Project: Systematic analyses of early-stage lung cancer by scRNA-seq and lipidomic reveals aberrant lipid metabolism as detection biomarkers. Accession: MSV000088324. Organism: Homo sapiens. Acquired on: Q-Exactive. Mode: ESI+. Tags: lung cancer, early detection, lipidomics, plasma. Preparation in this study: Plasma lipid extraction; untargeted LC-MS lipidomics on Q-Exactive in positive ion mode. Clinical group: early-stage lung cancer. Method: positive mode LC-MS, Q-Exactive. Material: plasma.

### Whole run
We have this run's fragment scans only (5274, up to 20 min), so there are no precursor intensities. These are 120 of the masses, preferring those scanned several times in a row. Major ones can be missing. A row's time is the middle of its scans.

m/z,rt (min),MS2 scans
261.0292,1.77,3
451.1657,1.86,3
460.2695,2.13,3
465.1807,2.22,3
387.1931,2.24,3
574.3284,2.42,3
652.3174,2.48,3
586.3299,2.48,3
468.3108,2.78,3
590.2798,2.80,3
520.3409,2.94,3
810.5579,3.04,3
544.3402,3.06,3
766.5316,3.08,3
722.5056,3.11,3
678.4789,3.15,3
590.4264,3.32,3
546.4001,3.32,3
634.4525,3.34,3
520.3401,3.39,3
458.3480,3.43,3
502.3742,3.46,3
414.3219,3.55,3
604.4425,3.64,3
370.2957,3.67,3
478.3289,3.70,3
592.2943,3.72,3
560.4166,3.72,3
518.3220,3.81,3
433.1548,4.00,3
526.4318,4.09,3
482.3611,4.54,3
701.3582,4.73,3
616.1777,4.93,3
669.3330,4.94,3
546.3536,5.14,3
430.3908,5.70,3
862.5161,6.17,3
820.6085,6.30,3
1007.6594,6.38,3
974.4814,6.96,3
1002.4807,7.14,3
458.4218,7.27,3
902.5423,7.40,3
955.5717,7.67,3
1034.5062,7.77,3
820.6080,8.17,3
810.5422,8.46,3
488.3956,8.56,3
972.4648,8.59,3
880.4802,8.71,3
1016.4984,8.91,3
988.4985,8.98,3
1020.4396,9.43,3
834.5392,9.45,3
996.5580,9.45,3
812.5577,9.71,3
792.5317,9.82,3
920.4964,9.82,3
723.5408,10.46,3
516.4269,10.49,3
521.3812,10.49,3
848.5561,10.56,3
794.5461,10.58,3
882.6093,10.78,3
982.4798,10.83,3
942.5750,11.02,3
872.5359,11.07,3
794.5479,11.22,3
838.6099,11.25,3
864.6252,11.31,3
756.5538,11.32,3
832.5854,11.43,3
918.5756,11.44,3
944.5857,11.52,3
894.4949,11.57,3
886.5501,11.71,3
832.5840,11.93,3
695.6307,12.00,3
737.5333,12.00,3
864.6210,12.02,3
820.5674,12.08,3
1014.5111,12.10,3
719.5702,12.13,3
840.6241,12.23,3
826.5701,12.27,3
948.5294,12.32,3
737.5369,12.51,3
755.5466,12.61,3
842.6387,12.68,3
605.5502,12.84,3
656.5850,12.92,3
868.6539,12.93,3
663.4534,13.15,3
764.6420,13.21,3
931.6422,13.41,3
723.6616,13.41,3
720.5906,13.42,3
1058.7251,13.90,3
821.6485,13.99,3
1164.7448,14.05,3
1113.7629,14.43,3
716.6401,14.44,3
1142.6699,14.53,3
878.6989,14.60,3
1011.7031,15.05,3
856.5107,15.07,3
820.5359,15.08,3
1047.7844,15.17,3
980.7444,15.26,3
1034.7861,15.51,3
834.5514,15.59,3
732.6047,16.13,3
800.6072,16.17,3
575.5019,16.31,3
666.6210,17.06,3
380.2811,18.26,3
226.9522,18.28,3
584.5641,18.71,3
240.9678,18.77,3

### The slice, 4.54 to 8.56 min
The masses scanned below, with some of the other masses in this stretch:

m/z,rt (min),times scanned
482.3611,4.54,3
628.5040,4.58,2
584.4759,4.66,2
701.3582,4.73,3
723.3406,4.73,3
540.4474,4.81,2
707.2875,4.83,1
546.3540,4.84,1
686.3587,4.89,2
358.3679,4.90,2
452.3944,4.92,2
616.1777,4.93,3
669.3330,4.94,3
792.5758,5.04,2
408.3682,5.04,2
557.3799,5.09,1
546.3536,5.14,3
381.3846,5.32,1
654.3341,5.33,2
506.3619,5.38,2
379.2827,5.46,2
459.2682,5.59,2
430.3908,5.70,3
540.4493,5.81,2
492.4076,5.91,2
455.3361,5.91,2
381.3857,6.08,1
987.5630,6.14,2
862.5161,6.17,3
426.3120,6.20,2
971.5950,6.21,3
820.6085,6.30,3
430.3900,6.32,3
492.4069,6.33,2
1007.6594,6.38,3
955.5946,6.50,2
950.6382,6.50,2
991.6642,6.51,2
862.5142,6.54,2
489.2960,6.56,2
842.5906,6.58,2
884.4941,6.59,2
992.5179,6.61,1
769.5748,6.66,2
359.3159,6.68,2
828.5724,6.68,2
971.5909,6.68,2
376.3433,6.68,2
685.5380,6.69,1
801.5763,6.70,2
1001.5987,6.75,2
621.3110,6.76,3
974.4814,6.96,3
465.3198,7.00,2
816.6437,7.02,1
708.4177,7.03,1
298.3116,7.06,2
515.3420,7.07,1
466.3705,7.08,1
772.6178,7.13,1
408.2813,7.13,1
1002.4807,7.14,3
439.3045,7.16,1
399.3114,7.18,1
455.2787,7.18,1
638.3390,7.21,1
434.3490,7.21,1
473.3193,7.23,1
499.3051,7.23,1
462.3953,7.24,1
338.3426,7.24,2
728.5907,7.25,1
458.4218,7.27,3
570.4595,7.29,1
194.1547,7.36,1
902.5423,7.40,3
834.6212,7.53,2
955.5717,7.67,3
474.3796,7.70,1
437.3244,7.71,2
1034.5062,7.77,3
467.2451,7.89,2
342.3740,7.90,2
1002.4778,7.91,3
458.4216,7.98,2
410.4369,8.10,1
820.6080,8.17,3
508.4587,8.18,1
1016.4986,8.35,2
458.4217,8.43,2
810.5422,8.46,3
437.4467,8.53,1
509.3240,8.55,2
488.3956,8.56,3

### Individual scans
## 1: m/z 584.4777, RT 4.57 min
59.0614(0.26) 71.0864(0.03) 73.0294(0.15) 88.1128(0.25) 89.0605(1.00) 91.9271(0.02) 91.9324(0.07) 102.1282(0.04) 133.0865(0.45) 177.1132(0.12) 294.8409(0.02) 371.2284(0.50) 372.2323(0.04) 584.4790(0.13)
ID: Composition C30H66NO9+; not identified further. Confidence 0.97.
Peak assignments:
584.4790: precursor
371.2284: C16H35O9+
177.1132: C8H17O4+
133.0865: C6H13O3+
89.0605: C4H9O2+
73.0294: C3H5O2+

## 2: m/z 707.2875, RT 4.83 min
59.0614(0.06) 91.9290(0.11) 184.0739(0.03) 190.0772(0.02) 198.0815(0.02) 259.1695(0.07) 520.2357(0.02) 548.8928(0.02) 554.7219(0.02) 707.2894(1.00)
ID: Tentative composition C34H54KO9P2+. This ion alone may not settle the call.

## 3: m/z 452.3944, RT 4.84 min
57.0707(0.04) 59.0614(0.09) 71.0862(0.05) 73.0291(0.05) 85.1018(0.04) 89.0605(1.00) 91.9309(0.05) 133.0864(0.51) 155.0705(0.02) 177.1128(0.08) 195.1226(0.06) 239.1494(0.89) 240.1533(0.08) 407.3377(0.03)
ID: [M+NH4]+ of C24H50O6; probably CCCCCCCCCCCCCCOCCOCCOCCOCCOCCO or a near isomer. Confidence 0.74. Class: Organooxygen compounds.
Peak assignments:
239.1494: C10H23O6+
195.1226: C8H19O5+
73.0291: C3H5O2+
71.0862: C5H11+

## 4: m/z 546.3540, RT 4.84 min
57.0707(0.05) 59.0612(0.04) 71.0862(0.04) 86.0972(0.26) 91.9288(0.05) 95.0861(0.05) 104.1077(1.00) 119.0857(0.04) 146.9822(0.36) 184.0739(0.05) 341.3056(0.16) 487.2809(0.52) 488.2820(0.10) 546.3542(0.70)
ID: C26H54NNaO7P+; most likely C26H54NO7P as [M+Na]+. No structure assigned. Confidence 0.96. Class: Glycerophospholipids.
Peak assignments:
546.3542: precursor
487.2809: C23H45NaO7P+ (loss of C3H9N)
341.3056: C21H41O3+
146.9822: C2H5NaO4P+
104.1077: C5H14NO+
95.0861: C7H11+
86.0972: C5H12N+
71.0862: C5H11+
57.0707: C4H9+

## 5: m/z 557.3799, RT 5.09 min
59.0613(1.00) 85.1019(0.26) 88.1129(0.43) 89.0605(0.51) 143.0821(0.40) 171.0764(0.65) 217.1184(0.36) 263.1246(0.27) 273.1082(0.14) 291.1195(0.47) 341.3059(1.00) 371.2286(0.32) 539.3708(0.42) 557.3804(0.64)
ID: Tentative composition C29H53N2O8+. Confidence 0.59.
Peak assignments:
557.3804: precursor
539.3708: C29H51N2O7+ (loss of H2O)
341.3059: C21H41O3+
273.1082: C11H17N2O6+
263.1246: C10H19N2O6+
217.1184: C9H17N2O4+
171.0764: C7H11N2O3+
143.0821: C6H11N2O2+
88.1129: C5H14N+
85.1019: C6H13+
59.0613: C2H7N2+

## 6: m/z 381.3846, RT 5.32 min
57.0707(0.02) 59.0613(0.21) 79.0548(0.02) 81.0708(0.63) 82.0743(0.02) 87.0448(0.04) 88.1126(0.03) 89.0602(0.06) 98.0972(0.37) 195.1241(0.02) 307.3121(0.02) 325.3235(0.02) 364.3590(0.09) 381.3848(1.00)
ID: C24H49N2O+; most likely C24H48N2O as [M+H]+. No structure assigned. Confidence 0.85.
Peak assignments:
381.3848: precursor
364.3590: C24H46NO+ (loss of NH3)
98.0972: C6H12N+
88.1126: C5H14N+
81.0708: C6H9+
59.0613: C2H7N2+

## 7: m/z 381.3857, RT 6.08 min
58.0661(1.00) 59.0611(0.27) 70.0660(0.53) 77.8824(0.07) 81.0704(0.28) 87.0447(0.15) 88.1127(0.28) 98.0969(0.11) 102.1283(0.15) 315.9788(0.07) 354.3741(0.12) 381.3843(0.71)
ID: Formula candidates: C24H49N2O+, score 0.63. If right, neutral C24H48N2O, [M+H]+. Assuming C24H49N2O+: assigned ions: 354.3741 C23H48NO+, 102.1283 C6H16N+, 98.0969 C6H12N+, 88.1127 C5H14N+, 81.0704 C6H9+, 70.0660 C4H8N+, 59.0611 C2H7N2+, 58.0661 C3H8N+.

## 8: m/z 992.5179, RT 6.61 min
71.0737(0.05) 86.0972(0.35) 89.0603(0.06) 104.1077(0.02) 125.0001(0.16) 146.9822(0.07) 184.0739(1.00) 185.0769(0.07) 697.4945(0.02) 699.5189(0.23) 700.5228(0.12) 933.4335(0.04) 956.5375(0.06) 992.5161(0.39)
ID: Small ions: 89.0603 C4H9O2+, 86.0972 C5H12N+.

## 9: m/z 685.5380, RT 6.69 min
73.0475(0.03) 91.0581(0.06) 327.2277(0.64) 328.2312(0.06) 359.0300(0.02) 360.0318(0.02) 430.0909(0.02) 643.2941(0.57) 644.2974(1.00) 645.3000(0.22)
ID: Tentative composition C41H74NaO6+. The call may need more than this one scan. Some main peaks are unassigned, so the spectrum may be mixed.

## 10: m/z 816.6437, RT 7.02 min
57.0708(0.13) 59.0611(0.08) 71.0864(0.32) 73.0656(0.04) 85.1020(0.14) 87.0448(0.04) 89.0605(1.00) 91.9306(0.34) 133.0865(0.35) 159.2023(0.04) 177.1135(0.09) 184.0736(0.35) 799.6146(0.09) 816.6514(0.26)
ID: Small ions: 89.0605 C4H9O2+, 85.1020 C6H13+, 71.0864 C5H11+, 59.0611 C2H7N2+, 57.0708 C4H9+. Possible markers: 89.0605 (polyethylene glycol unit).

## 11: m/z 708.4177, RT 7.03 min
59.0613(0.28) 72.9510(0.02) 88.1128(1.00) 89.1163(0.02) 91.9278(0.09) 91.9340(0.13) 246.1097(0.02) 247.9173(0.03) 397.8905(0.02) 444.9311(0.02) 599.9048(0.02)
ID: Small ions: 88.1128 C5H14N+, 59.0613 C2H7N2+.

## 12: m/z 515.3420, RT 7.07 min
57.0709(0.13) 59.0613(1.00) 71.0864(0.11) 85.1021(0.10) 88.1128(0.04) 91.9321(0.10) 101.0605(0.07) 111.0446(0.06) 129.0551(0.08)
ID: Small ions: 85.1021 C6H13+, 71.0864 C5H11+, 59.0613 C2H7N2+, 57.0709 C4H9+.

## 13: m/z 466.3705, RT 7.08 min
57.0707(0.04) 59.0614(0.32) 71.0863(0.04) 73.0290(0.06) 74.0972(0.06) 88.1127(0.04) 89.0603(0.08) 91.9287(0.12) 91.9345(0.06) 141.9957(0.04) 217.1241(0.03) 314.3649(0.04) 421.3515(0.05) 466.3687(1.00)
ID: Neutral losses: CH3NO to 421.3515. Small ions: 89.0603 C4H9O2+, 88.1127 C5H14N+, 74.0972 C4H12N+, 73.0290 C3H5O2+, 71.0863 C5H11+, 59.0614 C2H7N2+, 57.0707 C4H9+. Possible markers: 89.0603 (polyethylene glycol unit).

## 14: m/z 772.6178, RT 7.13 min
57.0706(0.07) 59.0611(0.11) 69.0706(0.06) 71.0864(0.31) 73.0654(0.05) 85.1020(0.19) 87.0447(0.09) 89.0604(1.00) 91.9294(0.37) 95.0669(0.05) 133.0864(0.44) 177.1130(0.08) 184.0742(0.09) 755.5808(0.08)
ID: [M+NH4]+ of C40H82O12; a weak lead is CCCCCCCCCCCCCCCCCCOCCOCCOCCOCCOCCOCCOCCOCCOCCOCCOCCO or something close to it. Confidence 0.63. Class: Organooxygen compounds.
Peak assignments:
177.1130: C8H17O4+
133.0864: C6H13O3+
89.0604: C4H9O2+
87.0447: C4H7O2+
85.1020: C6H13+
73.0654: C4H9O+
71.0864: C5H11+
69.0706: C5H9+
57.0706: C4H9+

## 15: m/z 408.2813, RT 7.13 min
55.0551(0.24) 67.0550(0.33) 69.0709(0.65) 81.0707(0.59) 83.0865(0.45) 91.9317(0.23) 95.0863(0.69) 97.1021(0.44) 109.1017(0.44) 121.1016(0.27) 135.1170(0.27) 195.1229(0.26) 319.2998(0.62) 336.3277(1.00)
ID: Small ions: 135.1170 C10H15+, 121.1016 C9H13+, 109.1017 C8H13+, 97.1021 C7H13+, 95.0863 C7H11+, 83.0865 C6H11+, 81.0707 C6H9+, 69.0709 C5H9+, 67.0550 C5H7+, 55.0551 C4H7+.

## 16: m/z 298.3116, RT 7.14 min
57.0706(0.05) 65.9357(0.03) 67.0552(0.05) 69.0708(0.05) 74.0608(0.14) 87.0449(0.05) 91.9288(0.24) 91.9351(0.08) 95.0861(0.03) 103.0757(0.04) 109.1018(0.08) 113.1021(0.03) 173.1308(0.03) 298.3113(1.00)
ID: Composition C19H40NO+; not identified further. This scan alone may not settle the call.

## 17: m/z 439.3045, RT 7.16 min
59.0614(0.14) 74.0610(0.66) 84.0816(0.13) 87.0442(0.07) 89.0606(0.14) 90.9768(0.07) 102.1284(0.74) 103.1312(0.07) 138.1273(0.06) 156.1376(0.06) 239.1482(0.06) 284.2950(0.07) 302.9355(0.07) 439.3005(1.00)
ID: Small ions: 102.1284 C6H16N+, 89.0606 C4H9O2+, 87.0442 C4H7O2+, 84.0816 C5H10N+, 74.0610 C3H8NO+, 59.0614 C2H7N2+. Possible markers: 89.0606 (polyethylene glycol unit), 84.0816 (lysine or pipecolate immonium).

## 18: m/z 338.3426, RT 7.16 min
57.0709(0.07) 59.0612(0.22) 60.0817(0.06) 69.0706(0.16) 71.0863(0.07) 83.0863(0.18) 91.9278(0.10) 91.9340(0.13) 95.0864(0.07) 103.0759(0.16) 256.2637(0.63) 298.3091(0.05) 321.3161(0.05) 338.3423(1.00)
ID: C22H44NO+; most likely C22H43NO as [M+H]+. No structure assigned. Confidence 0.73.
Peak assignments:
338.3423: precursor
321.3161: C22H41O+ (loss of NH3)
256.2637: C16H34NO+ (loss of C6H10)
95.0864: C7H11+
83.0863: C6H11+
71.0863: C5H11+
69.0706: C5H9+
60.0817: C3H10N+
57.0709: C4H9+
Structure candidates for C22H43NO [M+H]+, most likely first:
0.37 N-cyclohexylhexadecanamide, CCCCCCCCCCCCCCCC(=O)NC1CCCCC1
0.63 none of these

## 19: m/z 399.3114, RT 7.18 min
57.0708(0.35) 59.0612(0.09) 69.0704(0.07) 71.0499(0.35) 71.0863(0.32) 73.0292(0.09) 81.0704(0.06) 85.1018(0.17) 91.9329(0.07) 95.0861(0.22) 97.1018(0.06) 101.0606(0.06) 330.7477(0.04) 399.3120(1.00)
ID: Formula candidates: C23H43O5+, score 0.72. If right, neutral C23H42O5, [M+H]+. Assuming C23H43O5+: assigned product ions: 101.0606 C5H9O2+, 97.1018 C7H13+, 95.0861 C7H11+, 85.1018 C6H13+, 81.0704 C6H9+, 73.0292 C3H5O2+, 71.0863 C5H11+, 71.0499 C4H7O+, 69.0704 C5H9+, 57.0708 C4H9+.

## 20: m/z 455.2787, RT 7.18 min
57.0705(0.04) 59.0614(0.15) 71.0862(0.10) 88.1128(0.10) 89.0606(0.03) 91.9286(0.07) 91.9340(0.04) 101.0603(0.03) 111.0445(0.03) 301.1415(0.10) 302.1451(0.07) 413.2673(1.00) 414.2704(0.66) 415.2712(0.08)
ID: Small ions: 88.1128 C5H14N+, 71.0862 C5H11+, 59.0614 C2H7N2+.

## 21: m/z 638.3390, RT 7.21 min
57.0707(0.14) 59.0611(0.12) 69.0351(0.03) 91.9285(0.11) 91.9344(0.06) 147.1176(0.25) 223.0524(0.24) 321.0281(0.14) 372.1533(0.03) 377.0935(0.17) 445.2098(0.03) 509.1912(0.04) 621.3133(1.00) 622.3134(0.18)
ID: C33H54NO7P2+; most likely C33H50O7P2 as [M+NH4]+. No structure assigned. This scan alone may not settle the call. Confidence 0.74.
Peak assignments:
622.3134: C32H50NO7P2+ (loss of CH4)
621.3133: C33H51O7P2+ (loss of NH3)
377.0935: C15H23O7P2+
223.0524: C11H12O3P+
147.1176: C11H15+
57.0707: C4H9+
Structure candidates for C33H50O7P2 [M+NH4]+, most likely first:
0.36 CC(C)(C)c1ccc(OP2OCC3(CO2)COP(=O)(Oc2ccc(C(C)(C)C)cc2C(C)(C)C)OC3)c(C(C)(C)C)c1
0.03 CC(C)(C)c1ccc(OP2(=O)OCC3(CO2)COP(=O)(c2ccc(C(C)(C)C)cc2C(C)(C)C)OC3)c(C(C)(C)C)c1 (in silico)
0.61 none of these

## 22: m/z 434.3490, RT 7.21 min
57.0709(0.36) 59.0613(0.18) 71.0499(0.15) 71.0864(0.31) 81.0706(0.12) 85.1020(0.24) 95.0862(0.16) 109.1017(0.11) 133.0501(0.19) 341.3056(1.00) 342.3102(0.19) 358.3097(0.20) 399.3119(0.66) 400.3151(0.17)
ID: Neutral losses: H2O + NH3 to 399.3119. Formula candidates: C23H48NO6+, score 0.53. Assuming C23H48NO6+: peaks explained: 399.3119 C23H43O5+, 341.3056 C21H41O3+, 133.0501 C5H9O4+, 109.1017 C8H13+, 95.0862 C7H11+, 85.1020 C6H13+, 81.0706 C6H9+, 71.0864 C5H11+, 71.0499 C4H7O+, 57.0709 C4H9+.

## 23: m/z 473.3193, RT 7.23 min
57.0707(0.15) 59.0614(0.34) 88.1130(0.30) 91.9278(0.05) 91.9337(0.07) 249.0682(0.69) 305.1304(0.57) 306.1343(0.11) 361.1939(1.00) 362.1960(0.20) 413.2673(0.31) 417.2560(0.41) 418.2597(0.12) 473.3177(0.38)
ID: C29H46O3P+; most likely C29H45O3P as [M+H]+. No structure assigned. Confidence 0.87. Class: Benzene and substituted derivatives. This scan alone may not settle the call.
Peak assignments:
473.3177: precursor
417.2560: C25H38O3P+ (loss of C4H8)
361.1939: C21H30O3P+ (loss of C8H16)
305.1304: C17H22O3P+ (loss of C12H24)
249.0682: C13H14O3P+
57.0707: C4H9+
Structure candidates for C29H45O3P [M+H]+, most likely first:
0.22 CC(C)(C)c1ccc(OP(C)(=O)Oc2ccc(C(C)(C)C)cc2C(C)(C)C)c(C(C)(C)C)c1
0.12 bis(2,4-ditert-butylphenyl) methyl phosphite, COP(Oc1ccc(C(C)(C)C)cc1C(C)(C)C)Oc1ccc(C(C)(C)C)cc1C(C)(C)C
0.10 Cc1cc(C(C)(C)C)c(OP(O)Oc2ccc(C(C)(C)C)cc2C(C)(C)C)c(C(C)(C)C)c1
0.56 none of these

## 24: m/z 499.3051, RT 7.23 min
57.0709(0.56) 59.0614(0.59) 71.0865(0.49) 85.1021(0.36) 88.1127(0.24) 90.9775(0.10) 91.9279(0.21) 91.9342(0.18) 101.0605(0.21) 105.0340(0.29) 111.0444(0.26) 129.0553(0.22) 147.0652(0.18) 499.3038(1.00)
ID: Tentative composition C28H44NaO6+. Confidence 0.59.
Peak assignments:
499.3038: precursor
147.0652: C6H11O4+
129.0553: C6H9O3+
111.0444: C6H7O2+
105.0340: C7H5O+
101.0605: C5H9O2+
85.1021: C6H13+
71.0865: C5H11+
57.0709: C4H9+

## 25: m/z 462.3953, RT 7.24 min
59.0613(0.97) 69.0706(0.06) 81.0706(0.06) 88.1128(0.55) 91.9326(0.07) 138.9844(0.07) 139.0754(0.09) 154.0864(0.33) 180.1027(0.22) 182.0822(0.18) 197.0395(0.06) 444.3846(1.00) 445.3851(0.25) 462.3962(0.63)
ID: Tentative composition C29H52NO3+. This scan alone may not settle the call. Confidence 0.89.
Peak assignments:
462.3962: precursor
444.3846: C29H50NO2+ (loss of H2O)
182.0822: C9H12NO3+
180.1027: C10H14NO2+
154.0864: C8H12NO2+
139.0754: C8H11O2+
88.1128: C5H14N+
81.0706: C6H9+
69.0706: C5H9+

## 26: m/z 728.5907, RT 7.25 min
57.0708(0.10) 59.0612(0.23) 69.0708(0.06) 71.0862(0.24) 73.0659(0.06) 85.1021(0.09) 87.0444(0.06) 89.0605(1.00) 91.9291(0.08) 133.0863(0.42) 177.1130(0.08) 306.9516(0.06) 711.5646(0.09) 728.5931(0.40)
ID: [M+NH4]+ of C38H78O11; a weak lead is CCCCCCCCCCCCCCCCCCOCCOCCOCCOCCOCCOCCOCCOCCOCCOCCO or something close to it. Confidence 0.55. Class: Organooxygen compounds.
Peak assignments:
728.5931: precursor
711.5646: C38H79O11+ (loss of NH3)
87.0444: C4H7O2+
85.1021: C6H13+
73.0659: C4H9O+
71.0862: C5H11+
69.0708: C5H9+
57.0708: C4H9+

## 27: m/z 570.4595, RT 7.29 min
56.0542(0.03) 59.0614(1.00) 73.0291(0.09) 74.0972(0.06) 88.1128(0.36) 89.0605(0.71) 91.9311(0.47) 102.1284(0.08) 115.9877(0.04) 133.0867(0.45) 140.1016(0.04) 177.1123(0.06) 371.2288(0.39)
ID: Tentative composition C29H64NO9+. The call may need more than this one scan. Confidence 0.57.
Peak assignments:
371.2288: C16H35O9+ (loss of C13H29N)
177.1123: C8H17O4+
133.0867: C6H13O3+
89.0605: C4H9O2+
73.0291: C3H5O2+

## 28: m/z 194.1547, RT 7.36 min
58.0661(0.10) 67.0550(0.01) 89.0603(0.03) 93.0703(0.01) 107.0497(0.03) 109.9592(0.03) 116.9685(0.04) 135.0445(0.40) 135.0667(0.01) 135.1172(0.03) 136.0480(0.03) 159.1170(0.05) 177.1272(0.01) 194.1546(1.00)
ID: C12H20NO+; most likely C12H19NO as [M+H]+. No structure assigned.

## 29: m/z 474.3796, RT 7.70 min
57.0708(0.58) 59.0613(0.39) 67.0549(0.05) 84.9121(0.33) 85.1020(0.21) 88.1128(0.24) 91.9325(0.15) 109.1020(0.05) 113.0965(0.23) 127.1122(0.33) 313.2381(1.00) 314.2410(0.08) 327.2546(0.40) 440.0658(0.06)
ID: Composition C26H52NO6+; not identified further. Confidence 1.00. Class: Glycerolipids.
Peak assignments:
327.2546: C19H35O4+ (loss of C7H17NO2)
313.2381: C18H33O4+ (loss of C8H19NO2)
127.1122: C8H15O+
113.0965: C7H13O+
109.1020: C8H13+
85.1020: C6H13+
67.0549: C5H7+
57.0708: C4H9+

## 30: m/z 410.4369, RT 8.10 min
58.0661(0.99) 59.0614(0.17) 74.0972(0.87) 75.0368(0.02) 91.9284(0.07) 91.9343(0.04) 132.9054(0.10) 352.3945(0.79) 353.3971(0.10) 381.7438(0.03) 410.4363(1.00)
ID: Formula candidates: C27H56NO+, score 0.89. If right, neutral C27H55NO, [M+H]+. Assuming C27H56NO+: assigned product ions: 352.3945 C24H50N+, 74.0972 C4H12N+, 58.0661 C3H8N+.

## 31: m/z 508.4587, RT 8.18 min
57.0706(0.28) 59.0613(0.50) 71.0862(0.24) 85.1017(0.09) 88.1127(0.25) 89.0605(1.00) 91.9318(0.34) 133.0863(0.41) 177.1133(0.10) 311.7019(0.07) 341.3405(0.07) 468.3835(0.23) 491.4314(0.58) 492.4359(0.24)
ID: Composition C28H62NO6+; not identified further. Confidence 0.94. Class: Organooxygen compounds.
Peak assignments:
491.4314: C28H59O6+ (loss of NH3)
85.1017: C6H13+
71.0862: C5H11+
57.0706: C4H9+

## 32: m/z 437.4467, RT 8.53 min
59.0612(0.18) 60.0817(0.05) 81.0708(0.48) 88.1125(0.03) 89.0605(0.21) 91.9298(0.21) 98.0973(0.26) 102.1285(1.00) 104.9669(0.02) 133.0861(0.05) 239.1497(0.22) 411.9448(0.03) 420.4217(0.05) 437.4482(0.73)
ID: C28H57N2O+; most likely C28H56N2O as [M+H]+. No structure assigned. Confidence 0.92.
Peak assignments:
437.4482: precursor
420.4217: C28H54NO+ (loss of NH3)
102.1285: C6H16N+
98.0973: C6H12N+
81.0708: C6H9+
60.0817: C3H10N+
59.0612: C2H7N2+

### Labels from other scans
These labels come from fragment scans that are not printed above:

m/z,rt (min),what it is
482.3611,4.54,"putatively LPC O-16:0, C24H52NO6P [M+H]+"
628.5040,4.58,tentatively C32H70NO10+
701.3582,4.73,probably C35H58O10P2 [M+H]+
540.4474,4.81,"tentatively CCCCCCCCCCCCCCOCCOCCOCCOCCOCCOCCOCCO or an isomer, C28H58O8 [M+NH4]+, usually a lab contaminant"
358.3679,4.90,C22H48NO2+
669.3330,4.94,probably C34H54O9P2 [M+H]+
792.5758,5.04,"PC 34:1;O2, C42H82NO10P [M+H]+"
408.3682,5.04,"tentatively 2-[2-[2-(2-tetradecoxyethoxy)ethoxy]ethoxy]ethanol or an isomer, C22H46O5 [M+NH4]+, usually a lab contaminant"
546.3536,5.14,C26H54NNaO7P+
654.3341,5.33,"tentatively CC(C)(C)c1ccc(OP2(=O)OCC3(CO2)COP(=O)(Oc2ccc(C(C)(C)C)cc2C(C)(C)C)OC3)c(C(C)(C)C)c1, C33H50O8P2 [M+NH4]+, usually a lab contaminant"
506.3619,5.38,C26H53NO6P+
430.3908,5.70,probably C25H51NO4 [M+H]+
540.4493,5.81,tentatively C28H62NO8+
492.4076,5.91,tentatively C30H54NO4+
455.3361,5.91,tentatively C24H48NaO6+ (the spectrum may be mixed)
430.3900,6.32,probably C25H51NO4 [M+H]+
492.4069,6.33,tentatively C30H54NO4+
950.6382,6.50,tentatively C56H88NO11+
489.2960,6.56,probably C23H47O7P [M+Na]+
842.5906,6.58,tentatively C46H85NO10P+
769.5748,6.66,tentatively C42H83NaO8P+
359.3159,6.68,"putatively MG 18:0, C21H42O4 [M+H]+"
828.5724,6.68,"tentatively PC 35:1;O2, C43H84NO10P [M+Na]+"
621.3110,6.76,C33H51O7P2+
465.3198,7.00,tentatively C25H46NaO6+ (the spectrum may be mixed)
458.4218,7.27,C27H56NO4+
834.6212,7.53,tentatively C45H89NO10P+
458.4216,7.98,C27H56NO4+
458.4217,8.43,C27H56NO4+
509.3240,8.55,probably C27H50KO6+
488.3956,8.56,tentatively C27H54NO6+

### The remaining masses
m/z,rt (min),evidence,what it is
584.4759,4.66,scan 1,C30H66NO9+
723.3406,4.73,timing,probably [M+Na]+ of the molecule that gives 701.3582 (C35H58O10P2)
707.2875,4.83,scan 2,tentatively C34H54KO9P2+
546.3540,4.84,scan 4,probably C26H54NO7P [M+Na]+
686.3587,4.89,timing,probably [M+NH4]+ of the molecule that gives 669.3330 (C34H54O9P2)
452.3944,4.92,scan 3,"likely CCCCCCCCCCCCCCOCCOCCOCCOCCOCCO or an isomer, C24H50O6 [M+NH4]+, usually a lab contaminant"
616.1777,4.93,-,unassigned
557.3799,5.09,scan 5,tentatively C29H53N2O8+
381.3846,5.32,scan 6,probably C24H48N2O [M+H]+
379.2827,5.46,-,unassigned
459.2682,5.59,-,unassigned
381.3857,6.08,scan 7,unassigned
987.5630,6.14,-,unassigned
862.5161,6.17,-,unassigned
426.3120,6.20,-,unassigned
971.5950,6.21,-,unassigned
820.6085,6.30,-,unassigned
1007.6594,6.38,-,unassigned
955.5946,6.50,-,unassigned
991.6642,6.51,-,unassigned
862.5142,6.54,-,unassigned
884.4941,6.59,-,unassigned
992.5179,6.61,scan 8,unassigned
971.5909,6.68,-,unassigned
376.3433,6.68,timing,probably [M+NH4]+ of the molecule that gives 359.3159 (putatively MG 18:0)
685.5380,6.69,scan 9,tentatively C41H74NaO6+ (the spectrum may be mixed)
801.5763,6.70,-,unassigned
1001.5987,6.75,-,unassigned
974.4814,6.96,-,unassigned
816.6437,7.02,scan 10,unassigned
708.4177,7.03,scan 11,unassigned
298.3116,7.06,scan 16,probably C19H40NO+
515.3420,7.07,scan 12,unassigned
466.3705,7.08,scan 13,unassigned
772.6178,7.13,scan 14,"tentatively CCCCCCCCCCCCCCCCCCOCCOCCOCCOCCOCCOCCOCCOCCOCCOCCOCCO or an isomer, C40H82O12 [M+NH4]+, usually a lab contaminant"
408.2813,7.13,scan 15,unassigned
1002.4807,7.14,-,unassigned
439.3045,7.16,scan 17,unassigned
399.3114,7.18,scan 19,unassigned
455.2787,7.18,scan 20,unassigned
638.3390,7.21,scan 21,probably C33H50O7P2 [M+NH4]+
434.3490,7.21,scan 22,unassigned
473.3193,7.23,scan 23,probably C29H45O3P [M+H]+
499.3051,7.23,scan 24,tentatively C28H44NaO6+
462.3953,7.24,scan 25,tentatively C29H52NO3+
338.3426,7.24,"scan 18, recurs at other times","probably C22H43NO [M+H]+ (perhaps background, or a peak's tail)"
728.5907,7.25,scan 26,"tentatively CCCCCCCCCCCCCCCCCCOCCOCCOCCOCCOCCOCCOCCOCCOCCOCCO or an isomer, C38H78O11 [M+NH4]+, usually a lab contaminant"
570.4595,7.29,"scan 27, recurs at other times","tentatively C29H64NO9+ (perhaps background, or a peak's tail)"
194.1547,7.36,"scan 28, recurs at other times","probably C12H19NO [M+H]+ (perhaps background, or a peak's tail)"
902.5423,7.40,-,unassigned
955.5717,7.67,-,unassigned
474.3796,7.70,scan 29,C26H52NO6+
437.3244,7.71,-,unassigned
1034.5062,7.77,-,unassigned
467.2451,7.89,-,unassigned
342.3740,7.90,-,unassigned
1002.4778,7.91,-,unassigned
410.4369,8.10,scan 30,unassigned
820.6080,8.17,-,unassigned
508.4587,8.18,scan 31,C28H62NO6+
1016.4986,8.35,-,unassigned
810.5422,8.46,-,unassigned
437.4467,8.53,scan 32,probably C28H56N2O [M+H]+

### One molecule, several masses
- At 4.73 min, 2 masses probably come from one molecule, C35H58O10P2: 701.3582 [M+H]+ and 723.3406 [M+Na]+.
- At 4.94 min, 2 masses probably come from one molecule, C34H54O9P2: 669.3330 [M+H]+ and 686.3587 [M+NH4]+.
- At 6.68 min, 2 masses probably come from one molecule, putatively MG 18:0 (C21H42O4): 359.3159 [M+H]+ and 376.3433 [M+NH4]+.